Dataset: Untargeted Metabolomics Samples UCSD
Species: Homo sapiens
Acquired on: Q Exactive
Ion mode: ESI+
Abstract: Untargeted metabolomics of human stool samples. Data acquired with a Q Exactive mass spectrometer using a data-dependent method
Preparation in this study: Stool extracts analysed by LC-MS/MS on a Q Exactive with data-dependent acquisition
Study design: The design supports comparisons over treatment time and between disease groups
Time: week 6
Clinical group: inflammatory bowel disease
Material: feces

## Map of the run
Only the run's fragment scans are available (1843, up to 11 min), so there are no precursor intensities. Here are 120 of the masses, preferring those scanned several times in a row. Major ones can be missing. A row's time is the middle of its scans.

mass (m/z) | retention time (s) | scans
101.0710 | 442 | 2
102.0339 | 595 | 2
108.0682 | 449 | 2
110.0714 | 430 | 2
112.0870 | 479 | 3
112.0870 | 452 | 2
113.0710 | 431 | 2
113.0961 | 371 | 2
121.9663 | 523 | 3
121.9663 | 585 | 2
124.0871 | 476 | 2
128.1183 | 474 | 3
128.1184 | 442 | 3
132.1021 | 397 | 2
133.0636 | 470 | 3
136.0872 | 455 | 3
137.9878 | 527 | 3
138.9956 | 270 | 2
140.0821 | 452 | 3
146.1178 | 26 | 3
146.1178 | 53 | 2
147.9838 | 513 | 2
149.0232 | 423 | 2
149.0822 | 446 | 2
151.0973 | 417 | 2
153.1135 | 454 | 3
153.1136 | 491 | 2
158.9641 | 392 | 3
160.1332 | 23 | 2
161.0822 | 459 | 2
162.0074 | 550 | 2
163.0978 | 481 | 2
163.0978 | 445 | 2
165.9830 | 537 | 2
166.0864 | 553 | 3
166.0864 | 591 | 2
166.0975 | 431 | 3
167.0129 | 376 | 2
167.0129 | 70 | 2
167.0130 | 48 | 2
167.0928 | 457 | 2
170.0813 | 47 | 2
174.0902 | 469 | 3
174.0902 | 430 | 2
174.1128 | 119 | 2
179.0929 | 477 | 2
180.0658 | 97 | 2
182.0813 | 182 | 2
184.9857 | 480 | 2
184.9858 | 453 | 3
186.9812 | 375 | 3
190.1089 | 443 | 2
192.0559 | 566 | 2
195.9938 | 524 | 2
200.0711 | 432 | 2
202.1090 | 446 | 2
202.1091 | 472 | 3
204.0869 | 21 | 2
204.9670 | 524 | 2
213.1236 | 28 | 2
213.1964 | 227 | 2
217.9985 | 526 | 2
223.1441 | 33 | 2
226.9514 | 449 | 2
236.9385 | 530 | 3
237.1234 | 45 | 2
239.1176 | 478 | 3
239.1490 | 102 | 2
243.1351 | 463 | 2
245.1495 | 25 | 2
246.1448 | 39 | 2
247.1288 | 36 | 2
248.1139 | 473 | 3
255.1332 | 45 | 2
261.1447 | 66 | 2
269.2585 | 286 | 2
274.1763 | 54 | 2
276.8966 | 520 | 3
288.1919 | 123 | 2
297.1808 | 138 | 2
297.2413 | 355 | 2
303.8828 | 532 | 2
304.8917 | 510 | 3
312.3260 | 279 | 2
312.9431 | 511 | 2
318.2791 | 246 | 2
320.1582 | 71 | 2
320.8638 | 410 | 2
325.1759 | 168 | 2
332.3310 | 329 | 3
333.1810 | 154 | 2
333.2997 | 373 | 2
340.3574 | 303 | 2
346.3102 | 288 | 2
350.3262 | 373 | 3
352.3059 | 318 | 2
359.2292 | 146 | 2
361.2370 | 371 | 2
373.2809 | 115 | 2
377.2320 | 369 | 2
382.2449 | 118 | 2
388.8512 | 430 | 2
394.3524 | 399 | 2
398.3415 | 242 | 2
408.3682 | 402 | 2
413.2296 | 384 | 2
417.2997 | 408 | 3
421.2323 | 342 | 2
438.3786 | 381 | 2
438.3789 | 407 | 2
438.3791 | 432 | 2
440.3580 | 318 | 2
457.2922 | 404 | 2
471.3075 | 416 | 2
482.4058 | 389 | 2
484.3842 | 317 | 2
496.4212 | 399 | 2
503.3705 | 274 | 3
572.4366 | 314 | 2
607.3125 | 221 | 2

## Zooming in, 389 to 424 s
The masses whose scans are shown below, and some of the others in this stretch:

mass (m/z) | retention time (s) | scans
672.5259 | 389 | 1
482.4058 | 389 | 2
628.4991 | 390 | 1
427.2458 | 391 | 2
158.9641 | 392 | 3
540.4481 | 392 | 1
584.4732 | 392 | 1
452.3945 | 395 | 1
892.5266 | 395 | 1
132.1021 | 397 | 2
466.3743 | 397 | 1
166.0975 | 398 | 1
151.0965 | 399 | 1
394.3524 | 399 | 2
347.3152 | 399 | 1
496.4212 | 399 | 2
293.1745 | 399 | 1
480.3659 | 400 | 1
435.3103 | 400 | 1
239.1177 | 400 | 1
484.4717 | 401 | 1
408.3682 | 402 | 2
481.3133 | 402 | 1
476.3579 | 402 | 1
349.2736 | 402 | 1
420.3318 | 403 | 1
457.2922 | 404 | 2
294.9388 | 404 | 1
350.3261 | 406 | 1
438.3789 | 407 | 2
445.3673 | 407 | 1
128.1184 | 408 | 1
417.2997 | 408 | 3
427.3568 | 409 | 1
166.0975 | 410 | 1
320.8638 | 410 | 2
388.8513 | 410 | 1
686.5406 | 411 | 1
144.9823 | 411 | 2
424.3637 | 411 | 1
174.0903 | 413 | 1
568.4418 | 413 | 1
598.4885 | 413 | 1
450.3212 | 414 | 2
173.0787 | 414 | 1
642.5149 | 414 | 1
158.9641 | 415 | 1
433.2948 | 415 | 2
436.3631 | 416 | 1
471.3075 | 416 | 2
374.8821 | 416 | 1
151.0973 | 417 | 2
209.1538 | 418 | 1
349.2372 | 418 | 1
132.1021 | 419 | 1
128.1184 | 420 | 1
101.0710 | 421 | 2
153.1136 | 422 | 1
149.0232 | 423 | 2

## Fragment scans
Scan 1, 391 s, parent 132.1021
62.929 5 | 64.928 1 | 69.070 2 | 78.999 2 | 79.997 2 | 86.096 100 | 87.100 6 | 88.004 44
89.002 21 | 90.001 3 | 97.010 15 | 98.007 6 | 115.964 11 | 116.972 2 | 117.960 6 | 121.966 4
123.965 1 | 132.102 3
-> Likely formula C6H13NO2 ([M+H]+, ion C6H14NO2+). (p = 0.99). Likely class: Carboxylic acids and derivatives.
Peak formulas, by exact mass:
m/z 86.096 C5H12N+ (loss of CH2O2)
m/z 132.102 C6H14NO2+ (precursor)
Chance of each structure for C6H13NO2 [M+H]+:
Leucine, CC(C)CC(N)C(=O)O 0.13
Isoleucine, CCC(C)C(N)C(=O)O 0.06
Norleucine, CCCCC(N)C(=O)O 0.04
something else 0.77

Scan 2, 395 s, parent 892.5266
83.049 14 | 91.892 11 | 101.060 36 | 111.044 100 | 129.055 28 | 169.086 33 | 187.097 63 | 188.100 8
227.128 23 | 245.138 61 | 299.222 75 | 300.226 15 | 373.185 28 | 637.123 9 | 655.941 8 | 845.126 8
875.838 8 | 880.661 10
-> Likely formula C44H74O17 ([M+NH4]+, ion C44H78NO17+). (p = 0.84).
Peak formulas, by exact mass:
m/z 83.049 C5H7O+
m/z 101.060 C5H9O2+
m/z 111.044 C6H7O2+
m/z 129.055 C6H9O3+
m/z 169.086 C9H13O3+
m/z 187.097 C9H15O4+
m/z 227.128 C12H19O4+
m/z 245.138 C12H21O5+
m/z 299.222 C17H31O4+
m/z 373.185 C18H29O8+

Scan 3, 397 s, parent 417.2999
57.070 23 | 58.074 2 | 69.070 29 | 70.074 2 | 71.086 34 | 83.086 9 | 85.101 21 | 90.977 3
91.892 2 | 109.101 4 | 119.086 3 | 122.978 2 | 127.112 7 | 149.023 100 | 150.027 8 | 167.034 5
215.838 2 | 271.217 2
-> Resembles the [M+H]+ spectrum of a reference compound (C=CCCCCOC(=O)C(C)C1CCC2C3C(O)CC4CC(O)CCC4(C)C3CCC12C, m/z 447.3469); the precursor differs by -C2H6. Ion C26H41O4+, neutral C26H40O4. The scaffold is a hypothesis.
Peak formulas, by exact mass:
m/z 57.070 C4H9+
m/z 69.070 C5H9+
m/z 71.086 C5H11+
m/z 85.101 C6H13+
m/z 149.023 C8H5O3+
m/z 167.034 C8H7O4+

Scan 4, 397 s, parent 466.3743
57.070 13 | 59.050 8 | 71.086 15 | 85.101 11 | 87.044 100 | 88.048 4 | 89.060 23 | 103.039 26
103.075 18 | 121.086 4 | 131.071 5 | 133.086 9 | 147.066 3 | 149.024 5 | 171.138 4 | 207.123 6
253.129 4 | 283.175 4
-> Tentative composition C24H52NO7+. (p = 0.64).
Peak formulas, by exact mass:
m/z 57.070 C4H9+
m/z 59.050 C3H7O+
m/z 71.086 C5H11+
m/z 85.101 C6H13+
m/z 87.044 C4H7O2+
m/z 103.039 C4H7O3+
m/z 103.075 C5H11O2+
m/z 121.086 C5H13O3+
m/z 131.071 C6H11O3+
m/z 171.138 C10H19O2+
m/z 207.123 C9H19O5+
m/z 253.129 C10H21O7+
m/z 283.175 C12H27O7+ (loss of C12H25N)
Chance of each structure for C24H48O7 [M+NH4]+:
CCCCCCCCCCCCCCOCCOCCOCCOCCOCC(=O)O 0.26
CCCCCCCCCCCCOCCOCCOCCOCCOCCOC(C)=O 0.05
something else 0.69

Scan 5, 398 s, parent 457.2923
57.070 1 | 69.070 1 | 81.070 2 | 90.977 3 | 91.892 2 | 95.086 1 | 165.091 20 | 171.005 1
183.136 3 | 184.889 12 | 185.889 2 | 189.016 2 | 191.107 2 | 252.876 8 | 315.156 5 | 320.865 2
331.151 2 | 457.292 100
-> Likely formula C26H42O5 ([M+Na]+, ion C26H42NaO5+). Another ion of the same compound would help confirm this. (p = 0.72).
Peak formulas, by exact mass:
m/z 57.070 C4H9+
m/z 69.070 C5H9+
m/z 81.070 C6H9+
m/z 95.086 C7H11+
m/z 165.091 C10H13O2+
m/z 183.136 C9H20NaO2+
m/z 189.016 C8H6NaO4+
m/z 191.107 C12H15O2+
m/z 315.156 C17H24NaO4+ (loss of C9H18O)
m/z 331.151 C17H24NaO5+ (loss of C9H18)
m/z 457.292 C26H42NaO5+ (precursor)

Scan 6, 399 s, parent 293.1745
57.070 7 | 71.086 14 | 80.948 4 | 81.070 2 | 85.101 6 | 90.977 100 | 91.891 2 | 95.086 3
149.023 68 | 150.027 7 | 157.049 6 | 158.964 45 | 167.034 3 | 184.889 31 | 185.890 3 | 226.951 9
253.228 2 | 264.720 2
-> Likely formula C17H24O4 ([M+H]+, ion C17H25O4+). Much of the strong signal is not assigned to this ion.

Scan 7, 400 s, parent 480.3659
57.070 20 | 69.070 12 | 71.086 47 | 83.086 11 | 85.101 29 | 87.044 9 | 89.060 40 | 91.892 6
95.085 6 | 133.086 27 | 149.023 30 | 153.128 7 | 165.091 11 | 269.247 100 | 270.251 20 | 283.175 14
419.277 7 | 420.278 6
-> Fragments with one fitting formula: 153.128 C10H17O+, 133.086 C6H13O3+, 95.085 C7H11+, 89.060 C4H9O2+, 87.044 C4H7O2+, 85.101 C6H13+, 83.086 C6H11+, 71.086 C5H11+, 69.070 C5H9+, 57.070 C4H9+. No confident formula. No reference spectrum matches.

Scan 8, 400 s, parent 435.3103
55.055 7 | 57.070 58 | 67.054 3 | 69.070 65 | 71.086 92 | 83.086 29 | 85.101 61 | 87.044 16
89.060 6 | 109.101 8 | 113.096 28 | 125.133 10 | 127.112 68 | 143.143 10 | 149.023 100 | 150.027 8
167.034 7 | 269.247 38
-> Appears at about the same time as scan 5, and together they fit one molecule, C26H42O5, as [M+Na]+ there and [M+H]+ here. So this ion is probably C26H43O5+.
Peak formulas, by exact mass:
m/z 55.055 C4H7+
m/z 57.070 C4H9+
m/z 69.070 C5H9+
m/z 71.086 C5H11+
m/z 83.086 C6H11+
m/z 85.101 C6H13+
m/z 87.044 C4H7O2+
m/z 109.101 C8H13+
m/z 113.096 C7H13O+
m/z 125.133 C9H17+
m/z 127.112 C8H15O+
m/z 143.143 C9H19O+
m/z 149.023 C8H5O3+
m/z 167.034 C8H7O4+
m/z 269.247 C17H33O2+ (loss of C9H10O3)

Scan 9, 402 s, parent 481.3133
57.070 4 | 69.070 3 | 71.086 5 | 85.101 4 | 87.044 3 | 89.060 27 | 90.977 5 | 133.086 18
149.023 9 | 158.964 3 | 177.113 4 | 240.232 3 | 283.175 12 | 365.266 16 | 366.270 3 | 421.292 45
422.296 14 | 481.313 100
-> Likely formula C25H46O7 ([M+Na]+, ion C25H46NaO7+). Another ion of the same compound would help confirm this. (p = 0.93).
Peak formulas, by exact mass:
m/z 57.070 C4H9+
m/z 69.070 C5H9+
m/z 71.086 C5H11+
m/z 85.101 C6H13+
m/z 87.044 C4H7O2+
m/z 149.023 C8H5O3+
m/z 283.175 C12H27O7+ (loss of C13H19Na)
m/z 365.266 C20H38NaO4+ (loss of C5H8O3)
m/z 421.292 C23H42NaO5+ (loss of C2H4O2)
m/z 481.313 C25H46NaO7+ (precursor)

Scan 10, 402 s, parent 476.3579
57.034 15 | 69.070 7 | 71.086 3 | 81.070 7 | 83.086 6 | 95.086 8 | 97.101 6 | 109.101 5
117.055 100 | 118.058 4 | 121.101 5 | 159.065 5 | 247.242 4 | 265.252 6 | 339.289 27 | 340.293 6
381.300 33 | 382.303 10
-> Appears at about the same time as scan 9, and the two masses fit one molecule, C25H46O7, as [M+Na]+ there and [M+NH4]+ here. That would make the ion C25H50NO7+.
Peak formulas, by exact mass:
m/z 57.034 C3H5O+
m/z 69.070 C5H9+
m/z 81.070 C6H9+
m/z 83.086 C6H11+
m/z 95.086 C7H11+
m/z 97.101 C7H13+
m/z 109.101 C8H13+
m/z 117.055 C5H9O3+
m/z 121.101 C9H13+
m/z 159.065 C7H11O4+
m/z 265.252 C18H33O+
m/z 339.289 C21H39O3+ (loss of C4H11NO4)
m/z 381.300 C23H41O4+
Chance of each structure for C25H46O7 [M+NH4]+:
CCCCCCCCCCCCCCCC(CC(=O)OC(CO)COC(C)=O)OC(C)=O 0.09
something else 0.91

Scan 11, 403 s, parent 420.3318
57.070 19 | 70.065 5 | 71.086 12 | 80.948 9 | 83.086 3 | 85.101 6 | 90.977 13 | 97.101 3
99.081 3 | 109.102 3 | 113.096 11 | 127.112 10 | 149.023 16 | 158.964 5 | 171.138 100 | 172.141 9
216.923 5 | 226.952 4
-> Likely formula C22H42O6 ([M+NH4]+, ion C22H46NO6+). (p = 0.93).
Peak formulas, by exact mass:
m/z 57.070 C4H9+
m/z 71.086 C5H11+
m/z 85.101 C6H13+
m/z 113.096 C7H13O+
m/z 127.112 C8H15O+
m/z 171.138 C10H19O2+
Chance of each structure for C22H42O6 [M+NH4]+:
2-[2-(2-octanoyloxyethoxy)ethoxy]ethyl octanoate, CCCCCCCC(=O)OCCOCCOCCOC(=O)CCCCCCC 0.19
Triethylene glycol bis(2-ethylhexanoate), CCCCC(CC)C(=O)OCCOCCOCCOC(=O)C(CC)CCCC 0.04
something else 0.77

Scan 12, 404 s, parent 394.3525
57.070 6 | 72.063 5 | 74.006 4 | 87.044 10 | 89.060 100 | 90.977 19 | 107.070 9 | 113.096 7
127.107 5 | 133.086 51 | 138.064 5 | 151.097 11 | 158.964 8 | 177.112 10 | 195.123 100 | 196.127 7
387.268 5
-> Likely formula C21H44O5 ([M+NH4]+, ion C21H48NO5+). (p = 0.96).
Peak formulas, by exact mass:
m/z 57.070 C4H9+
m/z 87.044 C4H7O2+
m/z 107.070 C4H11O3+
m/z 113.096 C7H13O+
m/z 151.097 C6H15O4+
m/z 195.123 C8H19O5+ (loss of C13H29N)
Chance of each structure for C21H44O5 [M+NH4]+:
2-[2-[2-(2-tridecoxyethoxy)ethoxy]ethoxy]ethanol, CCCCCCCCCCCCCOCCOCCOCCOCCO 0.13
2-[2-[2-(2-tridecan-7-yloxyethoxy)ethoxy]ethoxy]ethanol, CCCCCCC(CCCCCC)OCCOCCOCCOCCO 0.06
CCCCCCCCCCCC(C)OCCOCCOCCOCCO (in silico) 0.04
something else 0.77

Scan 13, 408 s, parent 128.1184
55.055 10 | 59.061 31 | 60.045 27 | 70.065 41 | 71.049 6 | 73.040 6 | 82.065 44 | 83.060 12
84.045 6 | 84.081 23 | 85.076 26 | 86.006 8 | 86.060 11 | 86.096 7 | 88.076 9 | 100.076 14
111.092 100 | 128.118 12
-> Likely formula C6H13N3 ([M+H]+, ion C6H14N3+). (p = 0.77).
Peak formulas, by exact mass:
m/z 55.055 C4H7+ (loss of C2H7N3)
m/z 59.061 C2H7N2+ (loss of C4H7N)
m/z 70.065 C4H8N+ (loss of C2H6N2)
m/z 82.065 C5H8N+ (loss of CH6N2)
m/z 83.060 C4H7N2+ (loss of C2H7N)
m/z 84.081 C5H10N+ (loss of CH4N2)
m/z 85.076 C4H9N2+ (loss of C2H5N)
m/z 86.096 C5H12N+ (loss of CH2N2)
m/z 111.092 C6H11N2+ (loss of NH3)
m/z 128.118 C6H14N3+ (precursor)

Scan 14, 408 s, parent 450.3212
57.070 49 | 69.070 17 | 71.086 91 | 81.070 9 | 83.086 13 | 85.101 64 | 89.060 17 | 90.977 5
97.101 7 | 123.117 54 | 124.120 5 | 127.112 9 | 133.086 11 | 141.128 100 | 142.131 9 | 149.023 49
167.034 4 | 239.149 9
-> Composition C26H44NO5+; not identified further. (p = 0.98).
Peak formulas, by exact mass:
m/z 57.070 C4H9+
m/z 69.070 C5H9+
m/z 71.086 C5H11+
m/z 81.070 C6H9+
m/z 83.086 C6H11+
m/z 85.101 C6H13+
m/z 97.101 C7H13+
m/z 123.117 C9H15+
m/z 127.112 C8H15O+
m/z 141.128 C9H17O+
m/z 149.023 C8H5O3+
m/z 167.034 C8H7O4+

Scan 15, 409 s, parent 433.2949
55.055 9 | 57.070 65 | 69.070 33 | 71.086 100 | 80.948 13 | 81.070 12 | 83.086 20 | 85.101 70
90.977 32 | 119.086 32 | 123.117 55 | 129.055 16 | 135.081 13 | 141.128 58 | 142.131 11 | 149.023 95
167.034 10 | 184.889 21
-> Composition C26H41O5+; not identified further. (p = 0.97).
Peak formulas, by exact mass:
m/z 55.055 C4H7+
m/z 57.070 C4H9+
m/z 69.070 C5H9+
m/z 71.086 C5H11+
m/z 81.070 C6H9+
m/z 83.086 C6H11+
m/z 85.101 C6H13+
m/z 119.086 C9H11+
m/z 123.117 C9H15+
m/z 129.055 C6H9O3+
m/z 135.081 C9H11O+
m/z 141.128 C9H17O+
m/z 149.023 C8H5O3+
m/z 167.034 C8H7O4+

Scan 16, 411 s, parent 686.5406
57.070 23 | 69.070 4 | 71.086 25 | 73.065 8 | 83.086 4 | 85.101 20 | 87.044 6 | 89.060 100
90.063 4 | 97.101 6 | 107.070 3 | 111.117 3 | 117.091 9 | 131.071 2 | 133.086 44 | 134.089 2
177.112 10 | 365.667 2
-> Tentatively CCCCCCCCCCCCCCCOCCOCCOCCOCCOCCOCCOCCOCCOCCOCCO or a related isomer (C35H72O11, [M+NH4]+). (p = 0.53). Likely class: Organooxygen compounds.
Peak formulas, by exact mass:
m/z 57.070 C4H9+
m/z 71.086 C5H11+
m/z 73.065 C4H9O+
m/z 85.101 C6H13+
m/z 87.044 C4H7O2+
m/z 89.060 C4H9O2+
m/z 97.101 C7H13+
m/z 117.091 C6H13O2+
m/z 133.086 C6H13O3+
m/z 177.112 C8H17O4+
Chance of each structure for C35H72O11 [M+NH4]+:
CCCCCCCCCCCCCCCOCCOCCOCCOCCOCCOCCOCCOCCOCCOCCO 0.40
something else 0.60

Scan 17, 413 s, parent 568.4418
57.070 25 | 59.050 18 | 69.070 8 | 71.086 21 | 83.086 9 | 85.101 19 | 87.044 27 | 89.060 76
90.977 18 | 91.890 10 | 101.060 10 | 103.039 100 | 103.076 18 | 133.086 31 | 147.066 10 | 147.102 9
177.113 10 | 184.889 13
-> Tentatively CCCCCCCCCCCCCCCOCCOCCOCCOCCOCCOCCOCC(=O)O or a related isomer (C29H58O9, [M+NH4]+). (p = 0.51). Likely class: Carboxylic acids and derivatives.
Peak formulas, by exact mass:
m/z 57.070 C4H9+
m/z 59.050 C3H7O+
m/z 69.070 C5H9+
m/z 71.086 C5H11+
m/z 83.086 C6H11+
m/z 85.101 C6H13+
m/z 87.044 C4H7O2+
m/z 89.060 C4H9O2+
m/z 101.060 C5H9O2+
m/z 103.039 C4H7O3+
m/z 103.076 C5H11O2+
m/z 133.086 C6H13O3+
m/z 147.066 C6H11O4+
m/z 147.102 C7H15O3+
m/z 177.113 C8H17O4+

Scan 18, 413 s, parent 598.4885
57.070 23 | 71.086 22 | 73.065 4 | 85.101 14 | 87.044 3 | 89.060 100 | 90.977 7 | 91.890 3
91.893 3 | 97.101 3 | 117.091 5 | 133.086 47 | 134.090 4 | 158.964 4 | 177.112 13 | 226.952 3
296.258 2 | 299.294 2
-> Tentatively CCCCCCCCCCCCCCCOCCOCCOCCOCCOCCOCCOCCOCCO or a related isomer (C31H64O9, [M+NH4]+). (p = 0.62). Likely class: Organooxygen compounds.
Peak formulas, by exact mass:
m/z 57.070 C4H9+
m/z 71.086 C5H11+
m/z 85.101 C6H13+
m/z 117.091 C6H13O2+

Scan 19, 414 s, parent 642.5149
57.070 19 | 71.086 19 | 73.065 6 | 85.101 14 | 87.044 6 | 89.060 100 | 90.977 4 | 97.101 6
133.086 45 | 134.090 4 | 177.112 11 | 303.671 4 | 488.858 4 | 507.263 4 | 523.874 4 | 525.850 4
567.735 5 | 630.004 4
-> Likely formula C33H68O10 ([M+NH4]+, ion C33H72NO10+). (p = 0.95).
Peak formulas, by exact mass:
m/z 57.070 C4H9+
m/z 71.086 C5H11+
m/z 73.065 C4H9O+
m/z 85.101 C6H13+
m/z 87.044 C4H7O2+
m/z 89.060 C4H9O2+
m/z 97.101 C7H13+
m/z 133.086 C6H13O3+
m/z 177.112 C8H17O4+

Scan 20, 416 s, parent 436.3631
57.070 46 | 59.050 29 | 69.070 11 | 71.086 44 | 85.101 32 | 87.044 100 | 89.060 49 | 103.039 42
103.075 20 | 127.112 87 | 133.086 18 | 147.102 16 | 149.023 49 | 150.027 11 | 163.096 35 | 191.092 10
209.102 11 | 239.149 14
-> Tentative composition C23H50NO6+. (p = 0.60).
Peak formulas, by exact mass:
m/z 57.070 C4H9+
m/z 59.050 C3H7O+
m/z 69.070 C5H9+
m/z 71.086 C5H11+
m/z 85.101 C6H13+
m/z 87.044 C4H7O2+
m/z 103.039 C4H7O3+
m/z 103.075 C5H11O2+
m/z 127.112 C8H15O+
m/z 147.102 C7H15O3+
m/z 163.096 C7H15O4+
m/z 191.092 C8H15O5+
m/z 209.102 C8H17O6+
m/z 239.149 C10H23O6+ (loss of C13H27N)

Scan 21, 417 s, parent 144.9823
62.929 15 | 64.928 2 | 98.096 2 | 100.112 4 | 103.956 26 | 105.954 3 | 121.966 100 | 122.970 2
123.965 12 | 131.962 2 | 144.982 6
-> Reads as inorganic or metal-containing ion. (p = 0.80)

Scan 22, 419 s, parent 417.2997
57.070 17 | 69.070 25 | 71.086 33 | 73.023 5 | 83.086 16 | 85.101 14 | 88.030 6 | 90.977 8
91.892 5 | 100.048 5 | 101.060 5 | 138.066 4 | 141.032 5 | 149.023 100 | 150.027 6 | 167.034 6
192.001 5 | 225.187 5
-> Tentative composition C26H41O4+. (p = 0.57).
Peak formulas, by exact mass:
m/z 57.070 C4H9+
m/z 69.070 C5H9+
m/z 71.086 C5H11+
m/z 83.086 C6H11+
m/z 85.101 C6H13+
m/z 101.060 C5H9O2+
m/z 149.023 C8H5O3+
m/z 167.034 C8H7O4+

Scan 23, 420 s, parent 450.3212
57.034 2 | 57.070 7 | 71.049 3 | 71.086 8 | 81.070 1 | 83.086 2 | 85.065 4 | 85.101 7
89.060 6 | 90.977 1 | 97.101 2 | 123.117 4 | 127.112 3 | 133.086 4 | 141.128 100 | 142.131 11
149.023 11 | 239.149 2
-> Composition C26H44NO5+; not identified further. (p = 0.98).
Peak formulas, by exact mass:
m/z 57.070 C4H9+
m/z 71.086 C5H11+
m/z 85.101 C6H13+
m/z 141.128 C9H17O+
m/z 149.023 C8H5O3+

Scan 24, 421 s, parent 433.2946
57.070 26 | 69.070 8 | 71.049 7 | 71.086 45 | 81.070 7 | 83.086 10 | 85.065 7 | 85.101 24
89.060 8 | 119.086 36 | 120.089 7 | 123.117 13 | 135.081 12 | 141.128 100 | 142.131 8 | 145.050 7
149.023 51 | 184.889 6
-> Composition C26H41O5+; not identified further. (p = 0.94).
Peak formulas, by exact mass:
m/z 57.070 C4H9+
m/z 69.070 C5H9+
m/z 71.049 C4H7O+
m/z 71.086 C5H11+
m/z 81.070 C6H9+
m/z 83.086 C6H11+
m/z 85.065 C5H9O+
m/z 85.101 C6H13+
m/z 119.086 C9H11+
m/z 123.117 C9H15+
m/z 135.081 C9H11O+
m/z 141.128 C9H17O+
m/z 145.050 C6H9O4+
m/z 149.023 C8H5O3+

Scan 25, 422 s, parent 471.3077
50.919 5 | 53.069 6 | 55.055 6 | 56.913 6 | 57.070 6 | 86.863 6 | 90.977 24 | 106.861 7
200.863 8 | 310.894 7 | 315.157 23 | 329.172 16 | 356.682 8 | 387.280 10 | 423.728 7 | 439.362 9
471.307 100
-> Fragments with one fitting formula: 57.070 C4H9+, 55.055 C4H7+. No confident formula. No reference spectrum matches.

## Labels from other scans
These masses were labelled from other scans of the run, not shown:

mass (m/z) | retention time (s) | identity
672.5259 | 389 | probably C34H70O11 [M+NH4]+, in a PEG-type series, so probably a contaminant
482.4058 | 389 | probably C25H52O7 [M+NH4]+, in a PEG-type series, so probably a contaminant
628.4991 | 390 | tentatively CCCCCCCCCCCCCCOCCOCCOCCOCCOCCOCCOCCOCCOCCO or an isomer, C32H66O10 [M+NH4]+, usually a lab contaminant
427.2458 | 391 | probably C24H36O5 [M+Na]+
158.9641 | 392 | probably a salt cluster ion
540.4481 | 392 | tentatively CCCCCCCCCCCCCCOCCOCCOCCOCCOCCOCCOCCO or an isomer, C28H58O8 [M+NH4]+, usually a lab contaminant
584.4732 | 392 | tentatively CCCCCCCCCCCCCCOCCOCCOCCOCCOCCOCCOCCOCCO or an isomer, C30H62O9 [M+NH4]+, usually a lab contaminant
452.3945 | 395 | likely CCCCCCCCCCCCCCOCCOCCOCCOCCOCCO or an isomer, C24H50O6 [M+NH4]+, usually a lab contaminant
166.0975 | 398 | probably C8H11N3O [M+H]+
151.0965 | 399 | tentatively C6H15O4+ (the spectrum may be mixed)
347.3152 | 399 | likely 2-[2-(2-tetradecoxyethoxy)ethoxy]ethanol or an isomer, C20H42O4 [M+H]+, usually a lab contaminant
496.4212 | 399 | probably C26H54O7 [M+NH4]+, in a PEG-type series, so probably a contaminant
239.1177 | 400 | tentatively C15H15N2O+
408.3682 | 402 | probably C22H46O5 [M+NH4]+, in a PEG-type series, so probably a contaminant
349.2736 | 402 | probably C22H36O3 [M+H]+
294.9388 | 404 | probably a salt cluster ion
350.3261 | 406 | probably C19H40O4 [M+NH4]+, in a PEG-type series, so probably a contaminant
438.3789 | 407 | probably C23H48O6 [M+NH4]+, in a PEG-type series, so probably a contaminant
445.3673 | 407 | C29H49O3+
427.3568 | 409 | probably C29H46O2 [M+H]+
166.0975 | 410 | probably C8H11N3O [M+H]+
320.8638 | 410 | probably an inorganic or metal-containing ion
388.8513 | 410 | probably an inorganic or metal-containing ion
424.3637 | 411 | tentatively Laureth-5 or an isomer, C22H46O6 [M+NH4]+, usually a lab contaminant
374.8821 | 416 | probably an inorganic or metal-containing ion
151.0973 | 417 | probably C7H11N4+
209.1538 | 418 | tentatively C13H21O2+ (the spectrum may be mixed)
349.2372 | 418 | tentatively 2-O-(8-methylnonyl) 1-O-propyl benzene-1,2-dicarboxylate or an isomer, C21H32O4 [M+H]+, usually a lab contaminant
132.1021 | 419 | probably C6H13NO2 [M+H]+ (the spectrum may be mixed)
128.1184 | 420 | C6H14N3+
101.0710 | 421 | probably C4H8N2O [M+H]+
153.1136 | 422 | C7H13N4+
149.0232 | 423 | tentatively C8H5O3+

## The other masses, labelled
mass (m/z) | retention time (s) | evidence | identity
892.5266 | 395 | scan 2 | probably C44H74O17 [M+NH4]+
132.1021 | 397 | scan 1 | probably C6H13NO2 [M+H]+
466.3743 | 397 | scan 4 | tentatively C24H52NO7+
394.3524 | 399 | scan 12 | probably C21H44O5 [M+NH4]+, in a PEG-type series, so probably a contaminant
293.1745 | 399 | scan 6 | probably C17H24O4 [M+H]+ (the spectrum may be mixed)
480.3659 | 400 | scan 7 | not assigned
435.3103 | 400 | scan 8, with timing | probably [M+H]+ of the molecule that gives 457.2922 (C26H42O5)
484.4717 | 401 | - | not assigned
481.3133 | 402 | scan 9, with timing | probably [M+Na]+ of the molecule that gives 476.3579 (C25H46O7)
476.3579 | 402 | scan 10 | probably C25H46O7 [M+NH4]+
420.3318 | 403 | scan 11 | probably C22H42O6 [M+NH4]+
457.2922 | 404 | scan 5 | probably C26H42O5 [M+Na]+
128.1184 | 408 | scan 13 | probably C6H13N3 [M+H]+
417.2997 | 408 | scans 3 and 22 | probably C26H40O4 [M+H]+
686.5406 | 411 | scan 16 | tentatively CCCCCCCCCCCCCCCOCCOCCOCCOCCOCCOCCOCCOCCOCCOCCO or an isomer, C35H72O11 [M+NH4]+, usually a lab contaminant
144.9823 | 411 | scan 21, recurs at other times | probably an inorganic or metal-containing ion (perhaps background, or a peak's tail)
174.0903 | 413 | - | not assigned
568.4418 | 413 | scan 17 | tentatively CCCCCCCCCCCCCCCOCCOCCOCCOCCOCCOCCOCC(=O)O or an isomer, C29H58O9 [M+NH4]+, usually a lab contaminant
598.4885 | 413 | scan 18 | tentatively CCCCCCCCCCCCCCCOCCOCCOCCOCCOCCOCCOCCOCCO or an isomer, C31H64O9 [M+NH4]+, usually a lab contaminant
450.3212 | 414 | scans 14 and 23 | C26H44NO5+
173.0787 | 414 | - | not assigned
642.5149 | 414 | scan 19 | probably C33H68O10 [M+NH4]+
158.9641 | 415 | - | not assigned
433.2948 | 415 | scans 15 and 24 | C26H41O5+
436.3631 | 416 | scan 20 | tentatively C23H50NO6+
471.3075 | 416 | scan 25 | not assigned

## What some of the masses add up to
- At 402 s, 2 masses probably come from one molecule, C25H46O7: 476.3579 [M+NH4]+ and 481.3133 [M+Na]+.
- At 404 s, 2 masses probably come from one molecule, C26H42O5: 457.2922 [M+Na]+ and 435.3103 [M+H]+.